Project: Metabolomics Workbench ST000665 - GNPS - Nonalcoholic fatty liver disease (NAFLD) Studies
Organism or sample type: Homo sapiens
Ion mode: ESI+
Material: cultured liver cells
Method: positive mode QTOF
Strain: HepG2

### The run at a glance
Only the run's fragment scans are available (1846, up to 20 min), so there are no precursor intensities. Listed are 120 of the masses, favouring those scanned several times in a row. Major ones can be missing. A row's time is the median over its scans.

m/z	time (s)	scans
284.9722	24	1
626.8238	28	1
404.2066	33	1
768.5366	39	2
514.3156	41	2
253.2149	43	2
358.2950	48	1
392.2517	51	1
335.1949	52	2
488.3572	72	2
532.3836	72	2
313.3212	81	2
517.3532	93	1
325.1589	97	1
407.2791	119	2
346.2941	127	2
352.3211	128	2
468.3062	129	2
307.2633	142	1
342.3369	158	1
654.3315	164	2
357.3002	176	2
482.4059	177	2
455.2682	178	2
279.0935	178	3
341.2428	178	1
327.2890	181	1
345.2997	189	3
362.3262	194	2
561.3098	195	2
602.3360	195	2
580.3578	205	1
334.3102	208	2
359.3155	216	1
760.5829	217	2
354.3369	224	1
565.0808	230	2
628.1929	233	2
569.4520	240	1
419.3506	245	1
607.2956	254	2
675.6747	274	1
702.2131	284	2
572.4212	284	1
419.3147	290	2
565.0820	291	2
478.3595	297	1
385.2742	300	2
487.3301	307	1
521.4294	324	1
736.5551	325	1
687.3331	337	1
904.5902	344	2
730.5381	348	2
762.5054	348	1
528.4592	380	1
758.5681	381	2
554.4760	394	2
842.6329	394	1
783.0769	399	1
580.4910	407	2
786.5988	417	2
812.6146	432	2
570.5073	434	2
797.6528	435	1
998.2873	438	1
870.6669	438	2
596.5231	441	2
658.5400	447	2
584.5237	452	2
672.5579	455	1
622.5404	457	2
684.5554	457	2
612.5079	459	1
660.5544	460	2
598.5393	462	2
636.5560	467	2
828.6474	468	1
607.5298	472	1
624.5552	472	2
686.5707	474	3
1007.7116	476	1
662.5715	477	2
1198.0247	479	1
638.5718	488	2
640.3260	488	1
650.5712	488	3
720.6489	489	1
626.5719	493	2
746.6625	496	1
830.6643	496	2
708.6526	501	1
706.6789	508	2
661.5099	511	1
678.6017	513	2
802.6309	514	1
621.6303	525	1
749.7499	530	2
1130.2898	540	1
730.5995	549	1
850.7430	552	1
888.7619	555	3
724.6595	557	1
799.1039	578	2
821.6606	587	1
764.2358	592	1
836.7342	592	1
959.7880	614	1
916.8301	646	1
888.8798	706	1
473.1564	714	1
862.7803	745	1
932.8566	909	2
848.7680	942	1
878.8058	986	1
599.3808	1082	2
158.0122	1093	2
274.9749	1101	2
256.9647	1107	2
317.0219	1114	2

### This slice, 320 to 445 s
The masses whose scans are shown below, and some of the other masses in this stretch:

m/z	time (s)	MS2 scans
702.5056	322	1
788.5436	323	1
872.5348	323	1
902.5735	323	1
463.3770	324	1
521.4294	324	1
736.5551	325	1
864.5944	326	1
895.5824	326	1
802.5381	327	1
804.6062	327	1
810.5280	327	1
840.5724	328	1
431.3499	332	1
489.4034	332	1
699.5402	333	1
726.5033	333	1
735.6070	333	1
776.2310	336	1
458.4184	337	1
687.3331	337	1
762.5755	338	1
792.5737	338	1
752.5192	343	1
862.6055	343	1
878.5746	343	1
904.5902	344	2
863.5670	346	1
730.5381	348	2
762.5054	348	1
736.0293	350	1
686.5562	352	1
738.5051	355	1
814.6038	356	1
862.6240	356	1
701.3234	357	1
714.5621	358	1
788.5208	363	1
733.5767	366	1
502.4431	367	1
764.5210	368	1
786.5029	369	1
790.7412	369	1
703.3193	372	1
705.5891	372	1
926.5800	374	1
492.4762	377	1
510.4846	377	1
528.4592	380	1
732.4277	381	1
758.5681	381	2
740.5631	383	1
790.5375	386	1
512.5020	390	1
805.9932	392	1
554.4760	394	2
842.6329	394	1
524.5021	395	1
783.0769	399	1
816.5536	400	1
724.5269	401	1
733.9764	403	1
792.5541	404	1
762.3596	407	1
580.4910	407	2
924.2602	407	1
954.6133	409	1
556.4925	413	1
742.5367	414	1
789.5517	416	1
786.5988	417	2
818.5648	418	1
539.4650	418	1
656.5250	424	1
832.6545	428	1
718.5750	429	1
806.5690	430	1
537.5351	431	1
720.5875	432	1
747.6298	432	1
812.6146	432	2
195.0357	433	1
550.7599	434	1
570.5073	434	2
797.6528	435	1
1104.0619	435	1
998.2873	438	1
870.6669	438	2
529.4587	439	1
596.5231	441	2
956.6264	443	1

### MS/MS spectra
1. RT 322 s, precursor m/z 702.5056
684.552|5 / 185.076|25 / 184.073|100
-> PC 30:2, C38H72NO8P, [M+H]+; phosphatidylcholine by its class-specific fragments.
Peaks:
- 184.073 C5H15NO4P+

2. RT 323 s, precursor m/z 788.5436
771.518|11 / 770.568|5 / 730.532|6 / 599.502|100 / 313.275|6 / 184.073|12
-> Fragments are those of a phosphatidylglycerol (or its isomer BMP). Mass fits PG 36:4, C42H75O10P, as [M+NH4]+.
Peaks:
- 771.518 C42H76O10P+ (NH3 lost)
- 599.502 C39H67O4+
- 313.275 C19H37O3+

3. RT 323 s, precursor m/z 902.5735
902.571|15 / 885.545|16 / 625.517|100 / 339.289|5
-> Ion C47H85NO13P+, likely [M+NH4]+ of C47H81O13P; structure open. Class: Glycerophospholipids.
Peaks:
- 902.571 C47H85NO13P+ precursor
- 885.545 C47H82O13P+ (NH3 lost)
- 339.289 C21H39O3+

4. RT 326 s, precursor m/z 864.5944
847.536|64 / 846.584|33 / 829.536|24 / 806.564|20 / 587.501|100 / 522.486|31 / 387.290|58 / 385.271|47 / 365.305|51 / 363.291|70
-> Ion formula probably C45H87NO12P+.
Peaks:
- 846.584 C45H85NO11P+ (H2O lost)
- 587.501 C38H67O4+
- 522.486 C33H64NO3+
- 387.290 C25H39O3+
- 385.271 C18H42O6P+
- 365.305 C23H41O3+
- 363.291 C23H39O3+

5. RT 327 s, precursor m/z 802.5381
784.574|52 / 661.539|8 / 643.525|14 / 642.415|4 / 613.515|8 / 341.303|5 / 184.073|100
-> Level 3: PC 38:8 | C46H76NO8P | [M+H]+.
Peaks:
- 642.415 C34H61NO8P+ (C12H16 lost)
- 184.073 C5H15NO4P+

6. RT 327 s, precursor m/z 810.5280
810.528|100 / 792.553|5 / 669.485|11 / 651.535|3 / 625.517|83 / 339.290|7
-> Level 3: PS 38:5 | C44H76NO10P | [M+H]+. Sum composition; the individual chains are not resolved.
Peaks:
- 810.528 C44H77NO10P+ precursor
- 669.485 C38H70O7P+ (C6H7NO3 lost)
- 651.535 C43H71O4+ (CH6NO6P lost)
- 339.290 C21H39O3+

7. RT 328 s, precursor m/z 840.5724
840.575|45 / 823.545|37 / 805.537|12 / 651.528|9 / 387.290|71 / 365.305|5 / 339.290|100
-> Ion C46H83NO10P+, likely [M+NH4]+ of C46H79O10P; structure open. Class: Glycerophospholipids.
Peaks:
- 840.575 C46H83NO10P+ precursor
- 823.545 C46H80O10P+ (NH3 lost)
- 805.537 C46H78O9P+ (H2O + NH3 lost)
- 387.290 C25H39O3+
- 365.305 C23H41O3+
- 339.290 C21H39O3+

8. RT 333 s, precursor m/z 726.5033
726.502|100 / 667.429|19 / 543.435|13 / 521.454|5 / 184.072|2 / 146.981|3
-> Lipid PC 30:1 (C38H74NO8P, [M+Na]+); chains and positions are not fixed.
Peaks:
- 726.502 C38H74NNaO8P+ precursor
- 667.429 C35H65NaO8P+ (C3H9N lost)
- 146.981 C2H5NaO4P+

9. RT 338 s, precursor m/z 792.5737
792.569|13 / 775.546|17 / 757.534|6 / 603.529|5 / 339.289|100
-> Ion C42H83NO10P+, likely [M+NH4]+ of C42H79O10P; structure open. Class: Glycerophospholipids.
Peaks:
- 792.569 C42H83NO10P+ precursor
- 775.546 C42H80O10P+ (NH3 lost)
- 757.534 C42H78O9P+ (H2O + NH3 lost)
- 339.289 C21H39O3+

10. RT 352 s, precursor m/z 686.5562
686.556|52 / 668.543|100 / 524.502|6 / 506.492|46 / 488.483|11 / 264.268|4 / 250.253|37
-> A weak lead: HexCer 33:1;O2, C39H75NO8, [M+H]+.
Peaks:
- 686.556 C39H76NO8+ precursor
- 668.543 C39H74NO7+ (H2O lost)
- 524.502 C33H66NO3+ (C6H10O5 lost)
- 506.492 C33H64NO2+ (C6H12O6 lost)
- 488.483 C33H62NO+ (C6H14O7 lost)
- 264.268 C18H34N+
- 250.253 C17H32N+

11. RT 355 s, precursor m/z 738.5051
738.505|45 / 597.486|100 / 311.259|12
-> Composition C41H73NO8P+; not identified further.

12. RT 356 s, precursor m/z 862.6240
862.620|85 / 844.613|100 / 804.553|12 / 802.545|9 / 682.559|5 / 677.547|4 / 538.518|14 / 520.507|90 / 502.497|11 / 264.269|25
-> A weak lead: Hex2Cer 34:1;O2, C46H87NO13, [M+H]+.
Peaks:
- 862.620 C46H88NO13+ precursor
- 844.613 C46H86NO12+ (H2O lost)
- 804.553 C42H78NO13+ (C4H10 lost)
- 682.559 C40H76NO7+ (C6H12O6 lost)
- 538.518 C34H68NO3+
- 520.507 C34H66NO2+
- 502.497 C34H64NO+
- 264.269 C18H34N+

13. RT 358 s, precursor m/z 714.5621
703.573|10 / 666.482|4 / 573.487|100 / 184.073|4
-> Candidate ion formulas, none certain: C44H76NO6+, score 0.09.

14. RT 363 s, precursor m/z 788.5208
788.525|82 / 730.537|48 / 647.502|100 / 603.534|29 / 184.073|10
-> Composition C45H75NO8P+; not identified further.

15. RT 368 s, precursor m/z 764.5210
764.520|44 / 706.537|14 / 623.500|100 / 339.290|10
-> [M+H]+ of PE 38:6, C43H74NO8P (rule-based lipid annotation). Only the total of carbons and double bonds is known.
Peaks:
- 764.520 C43H75NO8P+ precursor
- 339.290 C21H39O3+

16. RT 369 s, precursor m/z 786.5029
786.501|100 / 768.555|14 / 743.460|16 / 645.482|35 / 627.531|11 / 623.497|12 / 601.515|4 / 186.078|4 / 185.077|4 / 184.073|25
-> Elutes with scan 15, and the two masses fit one molecule, C43H74NO8P, as [M+H]+ there and [M+Na]+ here. So this ion is probably C43H74NNaO8P+.
Peaks:
- 786.501 C43H74NNaO8P+ precursor
- 743.460 C41H69NaO8P+ (C2H5N lost)

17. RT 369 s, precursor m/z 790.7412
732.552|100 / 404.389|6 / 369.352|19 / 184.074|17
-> Ion formula probably C54H96NO2+. Some main peaks are unassigned, so the spectrum may be mixed.

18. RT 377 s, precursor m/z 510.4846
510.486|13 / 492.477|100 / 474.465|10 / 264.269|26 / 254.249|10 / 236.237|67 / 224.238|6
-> A weak lead: Cer 32:1;O2, C32H63NO3, [M+H]+.
Peaks:
- 510.486 C32H64NO3+ precursor
- 492.477 C32H62NO2+ (H2O lost)
- 474.465 C32H60NO+ (2 H2O lost)
- 264.269 C18H34N+
- 254.249 C16H32NO+
- 236.237 C16H30N+
- 224.238 C15H30N+

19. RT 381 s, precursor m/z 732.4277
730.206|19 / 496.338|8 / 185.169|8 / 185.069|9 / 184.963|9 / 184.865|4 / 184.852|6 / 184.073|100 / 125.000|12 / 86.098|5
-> Candidate ion formulas, none certain: C33H67NO14P+, score 0.13.

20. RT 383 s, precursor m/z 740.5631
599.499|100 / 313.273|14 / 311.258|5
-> Candidate ion formulas, none certain: C40H79NNaO9+, score 0.28.

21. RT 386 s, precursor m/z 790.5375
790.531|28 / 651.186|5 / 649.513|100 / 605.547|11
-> Ion formula probably C45H77NO8P+. Class: Glycerophospholipids.

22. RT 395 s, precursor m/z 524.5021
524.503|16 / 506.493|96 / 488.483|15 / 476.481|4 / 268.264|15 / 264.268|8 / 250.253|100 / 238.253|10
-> A weak lead: Cer 33:1;O2, C33H65NO3, [M+H]+.
Peaks:
- 524.503 C33H66NO3+ precursor
- 506.493 C33H64NO2+ (H2O lost)
- 488.483 C33H62NO+ (2 H2O lost)
- 476.481 C32H62NO+ (CH4O2 lost)
- 268.264 C17H34NO+
- 264.268 C18H34N+
- 250.253 C17H32N+
- 238.253 C16H32N+

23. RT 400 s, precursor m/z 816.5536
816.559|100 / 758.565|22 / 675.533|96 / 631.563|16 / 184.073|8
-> Ion formula probably C47H79NO8P+.

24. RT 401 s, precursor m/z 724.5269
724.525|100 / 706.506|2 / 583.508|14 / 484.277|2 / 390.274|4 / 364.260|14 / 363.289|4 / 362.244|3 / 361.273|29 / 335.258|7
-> A weak lead: PE O-36:5, C41H74NO7P, [M+H]+.
Peaks:
- 724.525 C41H75NO7P+ precursor
- 583.508 C39H67O3+ (C2H8NO4P lost)
- 364.260 C18H39NO4P+
- 363.289 C23H39O3+
- 362.244 C18H37NO4P+
- 361.273 C23H37O3+
- 335.258 C21H35O3+

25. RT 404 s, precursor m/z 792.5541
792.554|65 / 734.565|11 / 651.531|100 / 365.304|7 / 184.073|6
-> Composition C45H79NO8P+; not identified further.

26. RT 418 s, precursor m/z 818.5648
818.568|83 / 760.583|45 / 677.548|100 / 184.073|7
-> Composition C47H81NO8P+; not identified further.

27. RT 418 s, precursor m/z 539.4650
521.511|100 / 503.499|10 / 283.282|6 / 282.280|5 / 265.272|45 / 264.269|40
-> Ion formula probably C33H63O5+. Some main peaks are unassigned, so the spectrum may be mixed.

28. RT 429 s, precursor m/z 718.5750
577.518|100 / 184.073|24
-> Lipid PC O-32:1 (C40H80NO7P, [M+H]+); chains and positions are not fixed. A better scan would help confirm this.
Peaks:
- 577.518 C37H69O4+
- 184.073 C5H15NO4P+

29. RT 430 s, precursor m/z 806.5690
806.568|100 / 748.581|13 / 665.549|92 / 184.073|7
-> Composition C46H81NO8P+; not identified further.

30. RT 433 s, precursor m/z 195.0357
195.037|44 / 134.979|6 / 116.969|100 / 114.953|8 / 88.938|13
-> Reads as inorganic or metal-containing ion.

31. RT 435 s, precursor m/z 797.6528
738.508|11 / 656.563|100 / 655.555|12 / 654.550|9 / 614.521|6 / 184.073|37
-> Likely the lipid SM 41:3;O2 (C46H89N2O6P, [M+H]+).
Peaks:
- 184.073 C5H15NO4P+

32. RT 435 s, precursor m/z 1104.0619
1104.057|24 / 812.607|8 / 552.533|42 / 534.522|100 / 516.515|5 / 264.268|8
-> Ion formula probably C70H139N2O6+. Some main peaks are unassigned, so the spectrum may be mixed.

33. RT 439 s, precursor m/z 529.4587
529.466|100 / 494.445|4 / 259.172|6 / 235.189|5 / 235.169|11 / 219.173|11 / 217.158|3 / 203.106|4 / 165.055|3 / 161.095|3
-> No annotation.

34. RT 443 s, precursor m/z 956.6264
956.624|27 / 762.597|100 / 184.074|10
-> Ion formula probably C53H92NNaO10P+. Another ion of the same compound would help confirm this.

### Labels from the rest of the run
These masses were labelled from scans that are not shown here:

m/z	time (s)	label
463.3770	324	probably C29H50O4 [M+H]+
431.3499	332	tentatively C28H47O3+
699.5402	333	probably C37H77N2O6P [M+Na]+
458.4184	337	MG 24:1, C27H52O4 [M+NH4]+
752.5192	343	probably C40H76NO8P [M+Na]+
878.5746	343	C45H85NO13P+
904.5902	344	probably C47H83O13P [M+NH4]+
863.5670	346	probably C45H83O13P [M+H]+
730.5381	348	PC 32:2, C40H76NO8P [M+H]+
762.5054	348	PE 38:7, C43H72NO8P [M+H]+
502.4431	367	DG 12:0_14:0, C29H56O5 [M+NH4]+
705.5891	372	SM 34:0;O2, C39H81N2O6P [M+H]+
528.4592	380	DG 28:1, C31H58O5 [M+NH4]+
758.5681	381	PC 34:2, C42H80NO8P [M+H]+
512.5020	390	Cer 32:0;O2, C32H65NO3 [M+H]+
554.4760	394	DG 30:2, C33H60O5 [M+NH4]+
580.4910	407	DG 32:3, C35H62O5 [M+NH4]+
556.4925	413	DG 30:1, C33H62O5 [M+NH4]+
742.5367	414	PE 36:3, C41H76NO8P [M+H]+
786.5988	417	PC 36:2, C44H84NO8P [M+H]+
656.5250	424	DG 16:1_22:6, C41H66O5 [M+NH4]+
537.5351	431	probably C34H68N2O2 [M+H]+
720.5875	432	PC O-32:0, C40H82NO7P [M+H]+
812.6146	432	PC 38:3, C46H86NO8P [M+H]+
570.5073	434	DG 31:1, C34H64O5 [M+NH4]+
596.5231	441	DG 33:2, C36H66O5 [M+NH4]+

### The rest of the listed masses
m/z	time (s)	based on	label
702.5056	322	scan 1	PC 30:2, C38H72NO8P [M+H]+
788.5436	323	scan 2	PG 36:4 or its isomer BMP, C42H75O10P [M+NH4]+
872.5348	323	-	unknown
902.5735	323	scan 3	probably C47H81O13P [M+NH4]+
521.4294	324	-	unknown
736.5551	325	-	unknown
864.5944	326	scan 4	tentatively C45H87NO12P+
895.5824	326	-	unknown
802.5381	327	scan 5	PC 38:8, C46H76NO8P [M+H]+
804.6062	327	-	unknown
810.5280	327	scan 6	PS 38:5, C44H76NO10P [M+H]+
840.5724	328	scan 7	probably C46H79O10P [M+NH4]+
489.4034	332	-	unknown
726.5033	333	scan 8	PC 30:1, C38H74NO8P [M+Na]+
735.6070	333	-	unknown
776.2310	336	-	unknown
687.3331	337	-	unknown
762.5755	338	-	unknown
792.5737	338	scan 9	probably C42H79O10P [M+NH4]+
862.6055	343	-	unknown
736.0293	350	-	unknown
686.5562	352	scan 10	tentatively HexCer 33:1;O2, C39H75NO8 [M+H]+
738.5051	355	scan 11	probably C41H73NO8P+
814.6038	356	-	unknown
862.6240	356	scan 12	tentatively Hex2Cer 34:1;O2, C46H87NO13 [M+H]+
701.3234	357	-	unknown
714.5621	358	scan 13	unknown
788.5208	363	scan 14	probably C45H75NO8P+
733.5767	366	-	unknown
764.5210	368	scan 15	PE 38:6, C43H74NO8P [M+H]+
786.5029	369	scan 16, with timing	probably [M+Na]+ of the molecule that gives 764.5210 (PE 38:6)
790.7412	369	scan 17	tentatively C54H96NO2+ (the spectrum may be mixed)
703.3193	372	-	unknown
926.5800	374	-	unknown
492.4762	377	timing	probably [M+H-H2O]+ of the molecule that gives 510.4846 (tentatively Cer 32:1;O2)
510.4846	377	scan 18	tentatively Cer 32:1;O2, C32H63NO3 [M+H]+
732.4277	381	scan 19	unknown
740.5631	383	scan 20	unknown
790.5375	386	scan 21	tentatively C45H77NO8P+
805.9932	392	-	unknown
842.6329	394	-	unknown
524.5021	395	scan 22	tentatively Cer 33:1;O2, C33H65NO3 [M+H]+
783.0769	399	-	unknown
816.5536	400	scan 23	tentatively C47H79NO8P+
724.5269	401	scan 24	tentatively PE O-36:5, C41H74NO7P [M+H]+
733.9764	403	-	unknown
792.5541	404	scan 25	probably C45H79NO8P+
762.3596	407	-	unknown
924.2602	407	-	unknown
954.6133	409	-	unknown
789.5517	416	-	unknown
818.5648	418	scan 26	probably C47H81NO8P+
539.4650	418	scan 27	tentatively C33H63O5+ (the spectrum may be mixed)
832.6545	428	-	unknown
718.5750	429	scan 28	likely PC O-32:1, C40H80NO7P [M+H]+
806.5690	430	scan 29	probably C46H81NO8P+
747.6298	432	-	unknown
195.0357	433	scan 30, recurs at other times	probably an inorganic or metal-containing ion (perhaps background, or a peak's tail)
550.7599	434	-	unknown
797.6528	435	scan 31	likely SM 41:3;O2, C46H89N2O6P [M+H]+
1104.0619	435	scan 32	tentatively C70H139N2O6+ (the spectrum may be mixed)
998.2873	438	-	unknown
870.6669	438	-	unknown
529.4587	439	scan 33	unknown
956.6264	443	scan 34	tentatively C53H92NNaO10P+

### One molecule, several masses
- At 368 s, 2 masses probably come from one molecule, PE 38:6 (C43H74NO8P): 764.5210 [M+H]+ and 786.5029 [M+Na]+.
- At 377 s, 2 masses probably come from one molecule, tentatively Cer 32:1;O2 (C32H63NO3): 510.4846 [M+H]+ and 492.4762 [M+H-H2O]+.